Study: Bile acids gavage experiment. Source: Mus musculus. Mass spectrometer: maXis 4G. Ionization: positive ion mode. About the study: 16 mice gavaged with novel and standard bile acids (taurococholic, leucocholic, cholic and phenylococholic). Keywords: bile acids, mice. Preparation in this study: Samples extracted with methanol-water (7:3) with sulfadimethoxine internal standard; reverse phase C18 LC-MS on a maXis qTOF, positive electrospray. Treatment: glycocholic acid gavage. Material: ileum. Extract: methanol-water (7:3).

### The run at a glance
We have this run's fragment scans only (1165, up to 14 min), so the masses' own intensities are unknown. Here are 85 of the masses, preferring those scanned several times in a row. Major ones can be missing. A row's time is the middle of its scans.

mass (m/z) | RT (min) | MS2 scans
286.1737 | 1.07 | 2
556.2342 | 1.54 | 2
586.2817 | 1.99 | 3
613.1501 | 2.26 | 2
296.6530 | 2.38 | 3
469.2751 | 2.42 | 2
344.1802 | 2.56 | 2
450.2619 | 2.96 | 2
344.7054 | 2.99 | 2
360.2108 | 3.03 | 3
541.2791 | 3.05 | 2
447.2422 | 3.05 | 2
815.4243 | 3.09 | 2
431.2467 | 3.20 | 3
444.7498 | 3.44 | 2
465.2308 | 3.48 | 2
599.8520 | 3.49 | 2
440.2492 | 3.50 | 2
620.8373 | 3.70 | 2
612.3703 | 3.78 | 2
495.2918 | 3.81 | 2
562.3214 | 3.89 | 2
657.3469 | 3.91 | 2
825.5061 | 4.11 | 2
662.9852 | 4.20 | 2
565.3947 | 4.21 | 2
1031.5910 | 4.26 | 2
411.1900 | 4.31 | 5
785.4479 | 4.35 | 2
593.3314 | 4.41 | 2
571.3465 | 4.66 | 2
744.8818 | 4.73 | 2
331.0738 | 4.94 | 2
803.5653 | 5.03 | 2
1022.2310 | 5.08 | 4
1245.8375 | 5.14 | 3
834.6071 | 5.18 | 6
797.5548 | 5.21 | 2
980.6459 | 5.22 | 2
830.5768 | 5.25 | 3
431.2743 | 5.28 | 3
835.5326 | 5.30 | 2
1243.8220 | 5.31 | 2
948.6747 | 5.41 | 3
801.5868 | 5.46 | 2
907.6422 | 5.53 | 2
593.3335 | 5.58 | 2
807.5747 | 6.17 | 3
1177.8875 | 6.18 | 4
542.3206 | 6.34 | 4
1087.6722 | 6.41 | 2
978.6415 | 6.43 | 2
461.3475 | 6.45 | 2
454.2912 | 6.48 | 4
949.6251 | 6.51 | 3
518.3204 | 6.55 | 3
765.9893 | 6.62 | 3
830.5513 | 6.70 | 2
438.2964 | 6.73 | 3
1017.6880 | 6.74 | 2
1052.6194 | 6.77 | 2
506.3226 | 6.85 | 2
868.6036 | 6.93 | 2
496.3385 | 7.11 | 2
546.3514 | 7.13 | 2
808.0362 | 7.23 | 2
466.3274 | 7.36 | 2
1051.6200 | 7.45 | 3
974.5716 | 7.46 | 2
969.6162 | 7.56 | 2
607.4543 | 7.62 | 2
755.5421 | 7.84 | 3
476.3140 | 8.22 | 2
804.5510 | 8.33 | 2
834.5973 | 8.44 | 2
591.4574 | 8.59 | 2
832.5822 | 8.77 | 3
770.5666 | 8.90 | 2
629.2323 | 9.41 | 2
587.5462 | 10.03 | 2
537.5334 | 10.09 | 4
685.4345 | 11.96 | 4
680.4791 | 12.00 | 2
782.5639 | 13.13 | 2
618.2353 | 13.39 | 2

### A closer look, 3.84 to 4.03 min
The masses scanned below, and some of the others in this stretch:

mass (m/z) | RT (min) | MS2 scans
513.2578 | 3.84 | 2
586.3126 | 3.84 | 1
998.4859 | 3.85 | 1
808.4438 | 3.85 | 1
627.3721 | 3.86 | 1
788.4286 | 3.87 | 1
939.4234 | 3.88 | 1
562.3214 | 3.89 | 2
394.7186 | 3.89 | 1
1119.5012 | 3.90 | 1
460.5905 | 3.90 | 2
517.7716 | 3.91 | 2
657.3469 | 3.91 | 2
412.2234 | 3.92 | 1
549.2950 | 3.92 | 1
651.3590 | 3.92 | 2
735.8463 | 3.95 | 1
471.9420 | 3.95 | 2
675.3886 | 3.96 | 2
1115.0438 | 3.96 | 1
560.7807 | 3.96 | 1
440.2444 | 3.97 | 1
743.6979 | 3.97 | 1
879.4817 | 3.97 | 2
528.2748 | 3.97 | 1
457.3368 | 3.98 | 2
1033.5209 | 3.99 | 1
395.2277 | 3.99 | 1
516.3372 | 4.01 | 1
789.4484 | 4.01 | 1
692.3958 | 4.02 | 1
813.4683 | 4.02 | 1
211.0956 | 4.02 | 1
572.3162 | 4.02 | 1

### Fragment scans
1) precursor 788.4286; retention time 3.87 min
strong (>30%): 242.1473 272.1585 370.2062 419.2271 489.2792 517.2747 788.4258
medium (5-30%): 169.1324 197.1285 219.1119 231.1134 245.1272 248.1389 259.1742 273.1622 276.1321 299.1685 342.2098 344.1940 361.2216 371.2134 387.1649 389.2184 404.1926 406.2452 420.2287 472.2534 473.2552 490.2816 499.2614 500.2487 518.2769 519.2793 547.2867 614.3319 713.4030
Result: Tentative composition C37H58N9O10+. Estimated probability 0.53.
Peak formulas, by exact mass:
- 788.4258 = C37H58N9O10+ (precursor)
- 499.2614 = C20H35N8O7+
- 342.2098 = C10H28N7O6+
- 276.1321 = C10H14N9O+
- 248.1389 = C13H18N3O2+
- 231.1134 = C13H15N2O2+
- 219.1119 = C12H15N2O2+
- 197.1285 = C10H17N2O2+

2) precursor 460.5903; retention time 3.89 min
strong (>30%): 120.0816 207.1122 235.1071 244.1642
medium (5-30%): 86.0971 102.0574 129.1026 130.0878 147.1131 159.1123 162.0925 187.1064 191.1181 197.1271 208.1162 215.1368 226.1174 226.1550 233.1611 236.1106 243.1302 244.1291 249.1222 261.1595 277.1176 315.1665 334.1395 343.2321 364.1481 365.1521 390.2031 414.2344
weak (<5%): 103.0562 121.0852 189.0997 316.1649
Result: Small ions: 129.1026 C6H13N2O+, 120.0816 C8H10N+, 86.0971 C5H12N+. Formula: undetermined. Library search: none.

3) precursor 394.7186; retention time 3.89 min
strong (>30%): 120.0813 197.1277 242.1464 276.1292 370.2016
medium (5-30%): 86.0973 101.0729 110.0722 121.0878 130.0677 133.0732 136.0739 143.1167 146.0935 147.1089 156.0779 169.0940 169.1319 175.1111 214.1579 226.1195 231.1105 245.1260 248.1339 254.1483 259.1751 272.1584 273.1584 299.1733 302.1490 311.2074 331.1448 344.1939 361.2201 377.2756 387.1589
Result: Small ions: 120.0813 C8H10N+, 86.0973 C5H12N+. Formula: undetermined. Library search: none.

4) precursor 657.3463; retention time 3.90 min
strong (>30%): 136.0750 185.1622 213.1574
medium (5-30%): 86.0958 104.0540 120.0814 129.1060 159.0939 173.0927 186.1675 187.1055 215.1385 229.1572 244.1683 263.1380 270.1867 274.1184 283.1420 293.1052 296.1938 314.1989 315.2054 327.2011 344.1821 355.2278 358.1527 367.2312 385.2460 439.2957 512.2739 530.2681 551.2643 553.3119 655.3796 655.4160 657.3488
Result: Small ions: 120.0814 C8H10N+, 86.0958 C5H12N+. Formula: undetermined. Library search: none.

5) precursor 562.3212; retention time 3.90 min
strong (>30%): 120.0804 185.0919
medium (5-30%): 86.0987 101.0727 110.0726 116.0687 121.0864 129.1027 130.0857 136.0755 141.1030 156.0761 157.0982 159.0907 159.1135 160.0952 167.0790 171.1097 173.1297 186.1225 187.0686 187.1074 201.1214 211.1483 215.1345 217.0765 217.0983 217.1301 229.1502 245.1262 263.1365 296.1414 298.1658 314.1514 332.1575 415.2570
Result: Likely formula C28H43N5O7 ([M+H]+, ion C28H44N5O7+). This scan alone may not settle the call. Estimated probability 0.93.
Peak formulas, by exact mass:
- 332.1575 = C12H22N5O6+
- 217.1301 = C8H17N4O3+
- 217.0983 = C12H13N2O2+
- 211.1483 = C16H19+
- 187.1074 = C8H15N2O3+
- 186.1225 = C8H16N3O2+
- 185.0919 = C8H13N2O3+
- 159.1135 = C7H15N2O2+
- 159.0907 = C10H11N2+
- 156.0761 = C6H10N3O2+
- 141.1030 = C7H13N2O+
- 136.0755 = C8H10NO+
- 130.0857 = C6H12NO2+
- 129.1027 = C6H13N2O+
- 120.0804 = C8H10N+
Structure candidates for C28H43N5O7 [M+H]+, most likely first:
- CCC(C)C(NC(=O)C(CO)NC(=O)C1CCCN1C(=O)C(N)Cc1ccccc1)C(=O)NC(C(=O)O)C(C)C (in silico) (0.06)
- CC(C)CC(NC(=O)C(CO)NC(=O)C1CCCN1C(=O)C(N)Cc1ccccc1)C(=O)NC(C(=O)O)C(C)C (in silico) (0.05)
- none of these (0.89)

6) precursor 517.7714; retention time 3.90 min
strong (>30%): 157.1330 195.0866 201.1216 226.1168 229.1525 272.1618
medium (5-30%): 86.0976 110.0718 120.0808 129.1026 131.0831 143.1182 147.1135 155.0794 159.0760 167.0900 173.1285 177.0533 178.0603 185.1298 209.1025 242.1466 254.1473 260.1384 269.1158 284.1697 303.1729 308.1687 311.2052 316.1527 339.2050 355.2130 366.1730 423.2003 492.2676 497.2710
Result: Small ions: 159.0760 C6H11N2O3+, 143.1182 C7H15N2O+, 129.1026 C6H13N2O+, 120.0808 C8H10N+. Formula: undetermined. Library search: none.

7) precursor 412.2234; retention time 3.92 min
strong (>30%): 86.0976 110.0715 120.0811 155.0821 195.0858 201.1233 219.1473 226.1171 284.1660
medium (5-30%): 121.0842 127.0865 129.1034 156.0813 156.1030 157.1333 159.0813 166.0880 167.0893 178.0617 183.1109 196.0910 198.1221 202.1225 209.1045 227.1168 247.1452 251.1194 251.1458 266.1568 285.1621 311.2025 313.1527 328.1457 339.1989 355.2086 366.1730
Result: Small ions: 156.0813 C11H10N+, 120.0811 C8H10N+. Formula: undetermined. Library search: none.

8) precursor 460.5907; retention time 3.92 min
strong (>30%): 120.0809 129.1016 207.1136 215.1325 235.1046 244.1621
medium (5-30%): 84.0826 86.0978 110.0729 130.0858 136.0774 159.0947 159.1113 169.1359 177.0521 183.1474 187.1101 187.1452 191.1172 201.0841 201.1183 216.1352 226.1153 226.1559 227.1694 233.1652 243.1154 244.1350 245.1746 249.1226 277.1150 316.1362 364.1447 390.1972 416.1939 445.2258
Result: Small ions: 120.0809 C8H10N+. Formula: undetermined. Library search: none.

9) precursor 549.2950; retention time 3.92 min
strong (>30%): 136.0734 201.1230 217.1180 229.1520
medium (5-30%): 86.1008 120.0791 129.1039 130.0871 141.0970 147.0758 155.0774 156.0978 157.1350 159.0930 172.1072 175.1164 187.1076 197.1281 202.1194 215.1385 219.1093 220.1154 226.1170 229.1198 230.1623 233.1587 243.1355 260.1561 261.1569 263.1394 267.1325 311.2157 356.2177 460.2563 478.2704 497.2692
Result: Small ions: 147.0758 C5H11N2O3+, 130.0871 C6H12NO2+. Formula: undetermined. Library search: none.

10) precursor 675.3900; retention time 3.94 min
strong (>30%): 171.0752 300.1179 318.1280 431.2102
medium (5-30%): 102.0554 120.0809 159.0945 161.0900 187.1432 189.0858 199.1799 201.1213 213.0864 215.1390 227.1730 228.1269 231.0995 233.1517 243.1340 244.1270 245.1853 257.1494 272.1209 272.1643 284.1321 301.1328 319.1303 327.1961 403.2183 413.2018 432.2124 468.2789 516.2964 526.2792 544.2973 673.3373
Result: Small ions: 120.0809 C8H10N+, 102.0554 C4H8NO2+. Formula: undetermined. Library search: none.

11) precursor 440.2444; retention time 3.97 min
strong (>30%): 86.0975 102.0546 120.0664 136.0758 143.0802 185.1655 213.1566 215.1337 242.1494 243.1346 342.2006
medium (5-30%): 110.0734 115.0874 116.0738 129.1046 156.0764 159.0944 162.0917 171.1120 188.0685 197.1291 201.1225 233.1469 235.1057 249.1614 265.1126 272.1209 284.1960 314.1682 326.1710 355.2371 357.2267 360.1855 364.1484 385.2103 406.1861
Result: Small ions: 156.0764 C6H10N3O2+, 120.0664 C4H10NO3+, 115.0874 C5H11N2O+, 102.0546 C4H8NO2+. Formula: undetermined. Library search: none.

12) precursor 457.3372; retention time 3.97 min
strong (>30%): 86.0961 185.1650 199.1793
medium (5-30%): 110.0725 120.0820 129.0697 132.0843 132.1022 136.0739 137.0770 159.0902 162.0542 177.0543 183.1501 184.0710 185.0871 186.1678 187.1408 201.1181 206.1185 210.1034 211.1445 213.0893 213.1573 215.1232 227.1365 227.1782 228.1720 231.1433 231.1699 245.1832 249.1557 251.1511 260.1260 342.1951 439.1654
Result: Small ions: 132.1022 C6H14NO2+, 129.0697 C10H9+, 86.0961 C5H12N+. Formula: undetermined. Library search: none.

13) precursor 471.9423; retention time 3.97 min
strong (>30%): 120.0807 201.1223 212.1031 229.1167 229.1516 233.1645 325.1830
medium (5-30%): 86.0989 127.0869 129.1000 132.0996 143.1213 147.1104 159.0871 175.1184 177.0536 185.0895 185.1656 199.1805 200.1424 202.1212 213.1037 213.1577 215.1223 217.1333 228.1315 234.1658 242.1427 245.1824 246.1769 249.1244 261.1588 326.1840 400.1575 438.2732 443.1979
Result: Small ions: 127.0869 C6H11N2O+, 120.0807 C8H10N+. Formula: undetermined. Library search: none.

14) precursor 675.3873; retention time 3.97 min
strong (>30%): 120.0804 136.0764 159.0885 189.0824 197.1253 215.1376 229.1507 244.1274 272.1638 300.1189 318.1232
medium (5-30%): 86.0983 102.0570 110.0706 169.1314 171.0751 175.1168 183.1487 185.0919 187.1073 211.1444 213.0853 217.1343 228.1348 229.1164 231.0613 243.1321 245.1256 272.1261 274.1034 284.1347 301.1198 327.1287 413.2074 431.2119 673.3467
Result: Small ions: 136.0764 C8H10NO+, 120.0804 C8H10N+, 110.0706 C5H8N3+. Formula: undetermined. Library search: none.

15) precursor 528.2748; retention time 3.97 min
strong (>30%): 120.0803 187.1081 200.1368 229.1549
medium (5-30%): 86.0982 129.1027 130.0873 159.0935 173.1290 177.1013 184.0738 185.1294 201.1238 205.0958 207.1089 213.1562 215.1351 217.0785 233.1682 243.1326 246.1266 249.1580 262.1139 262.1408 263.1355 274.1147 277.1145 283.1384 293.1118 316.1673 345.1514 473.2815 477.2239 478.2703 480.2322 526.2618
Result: Tentative composition C22H38N7O8+. This spectrum alone may not be enough to confirm it. Estimated probability 0.71.
Peak formulas, by exact mass:
- 480.2322 = C21H32N6O7+•
- 477.2239 = C22H31N5O7+•
- 345.1514 = C12H21N6O6+
- 277.1145 = C9H17N4O6+
- 274.1147 = C9H16N5O5+
- 263.1355 = C9H19N4O5+
- 262.1139 = C8H16N5O5+
- 246.1266 = C18H16N+
- 229.1549 = C11H21N2O3+
- 207.1089 = C6H15N4O4+
- 201.1238 = C9H17N2O3+
- 187.1081 = C8H15N2O3+
- 185.1294 = C9H17N2O2+
- 177.1013 = C10H13N2O+
- 173.1290 = C8H17N2O2+
- 129.1027 = C6H13N2O+
- 120.0803 = C8H10N+

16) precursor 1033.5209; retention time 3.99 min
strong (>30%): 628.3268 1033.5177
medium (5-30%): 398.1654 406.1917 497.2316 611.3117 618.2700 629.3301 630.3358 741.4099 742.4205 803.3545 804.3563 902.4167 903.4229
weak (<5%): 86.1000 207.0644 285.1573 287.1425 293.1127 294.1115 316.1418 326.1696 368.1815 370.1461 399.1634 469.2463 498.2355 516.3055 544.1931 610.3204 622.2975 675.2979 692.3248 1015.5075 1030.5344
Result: Tentative composition C47H73N10O16+. Estimated probability 0.67.
Peak formulas, by exact mass:
- 1033.5177 = C47H73N10O16+ (precursor)
- 1015.5075 = C47H71N10O15+ loss of H2O
- 902.4167 = C42H60N7O15+

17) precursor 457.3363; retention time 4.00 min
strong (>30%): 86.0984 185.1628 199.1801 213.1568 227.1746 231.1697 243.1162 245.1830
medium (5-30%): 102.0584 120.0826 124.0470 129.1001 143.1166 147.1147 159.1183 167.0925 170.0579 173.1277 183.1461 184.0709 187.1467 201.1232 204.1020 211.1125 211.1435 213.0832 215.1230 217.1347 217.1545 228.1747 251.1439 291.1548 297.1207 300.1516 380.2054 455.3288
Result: Tentative composition C23H45N4O5+. Much of the strong signal is not assigned to this ion.

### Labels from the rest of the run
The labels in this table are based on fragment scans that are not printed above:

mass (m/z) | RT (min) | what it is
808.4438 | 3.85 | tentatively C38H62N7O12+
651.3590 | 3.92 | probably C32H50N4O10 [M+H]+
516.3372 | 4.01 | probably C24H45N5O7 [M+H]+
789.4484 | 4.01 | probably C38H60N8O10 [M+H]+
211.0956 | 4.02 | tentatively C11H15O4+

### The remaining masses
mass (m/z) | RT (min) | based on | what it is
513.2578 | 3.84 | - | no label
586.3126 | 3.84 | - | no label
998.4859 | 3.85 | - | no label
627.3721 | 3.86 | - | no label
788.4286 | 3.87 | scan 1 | tentatively C37H58N9O10+
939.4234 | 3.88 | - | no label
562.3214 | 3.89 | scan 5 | probably C28H43N5O7 [M+H]+
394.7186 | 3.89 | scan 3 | no label
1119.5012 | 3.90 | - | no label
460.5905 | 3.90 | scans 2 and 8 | no label
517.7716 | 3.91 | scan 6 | no label
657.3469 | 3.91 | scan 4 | no label
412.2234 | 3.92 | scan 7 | no label
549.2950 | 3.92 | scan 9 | no label
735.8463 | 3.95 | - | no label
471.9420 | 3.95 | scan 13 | no label
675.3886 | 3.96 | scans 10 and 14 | no label
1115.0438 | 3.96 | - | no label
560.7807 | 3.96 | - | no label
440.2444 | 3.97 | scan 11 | no label
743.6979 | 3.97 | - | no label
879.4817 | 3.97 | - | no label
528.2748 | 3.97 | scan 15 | tentatively C22H38N7O8+
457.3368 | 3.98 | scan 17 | tentatively C23H45N4O5+ (the spectrum may be mixed)
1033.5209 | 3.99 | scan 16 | tentatively C47H73N10O16+
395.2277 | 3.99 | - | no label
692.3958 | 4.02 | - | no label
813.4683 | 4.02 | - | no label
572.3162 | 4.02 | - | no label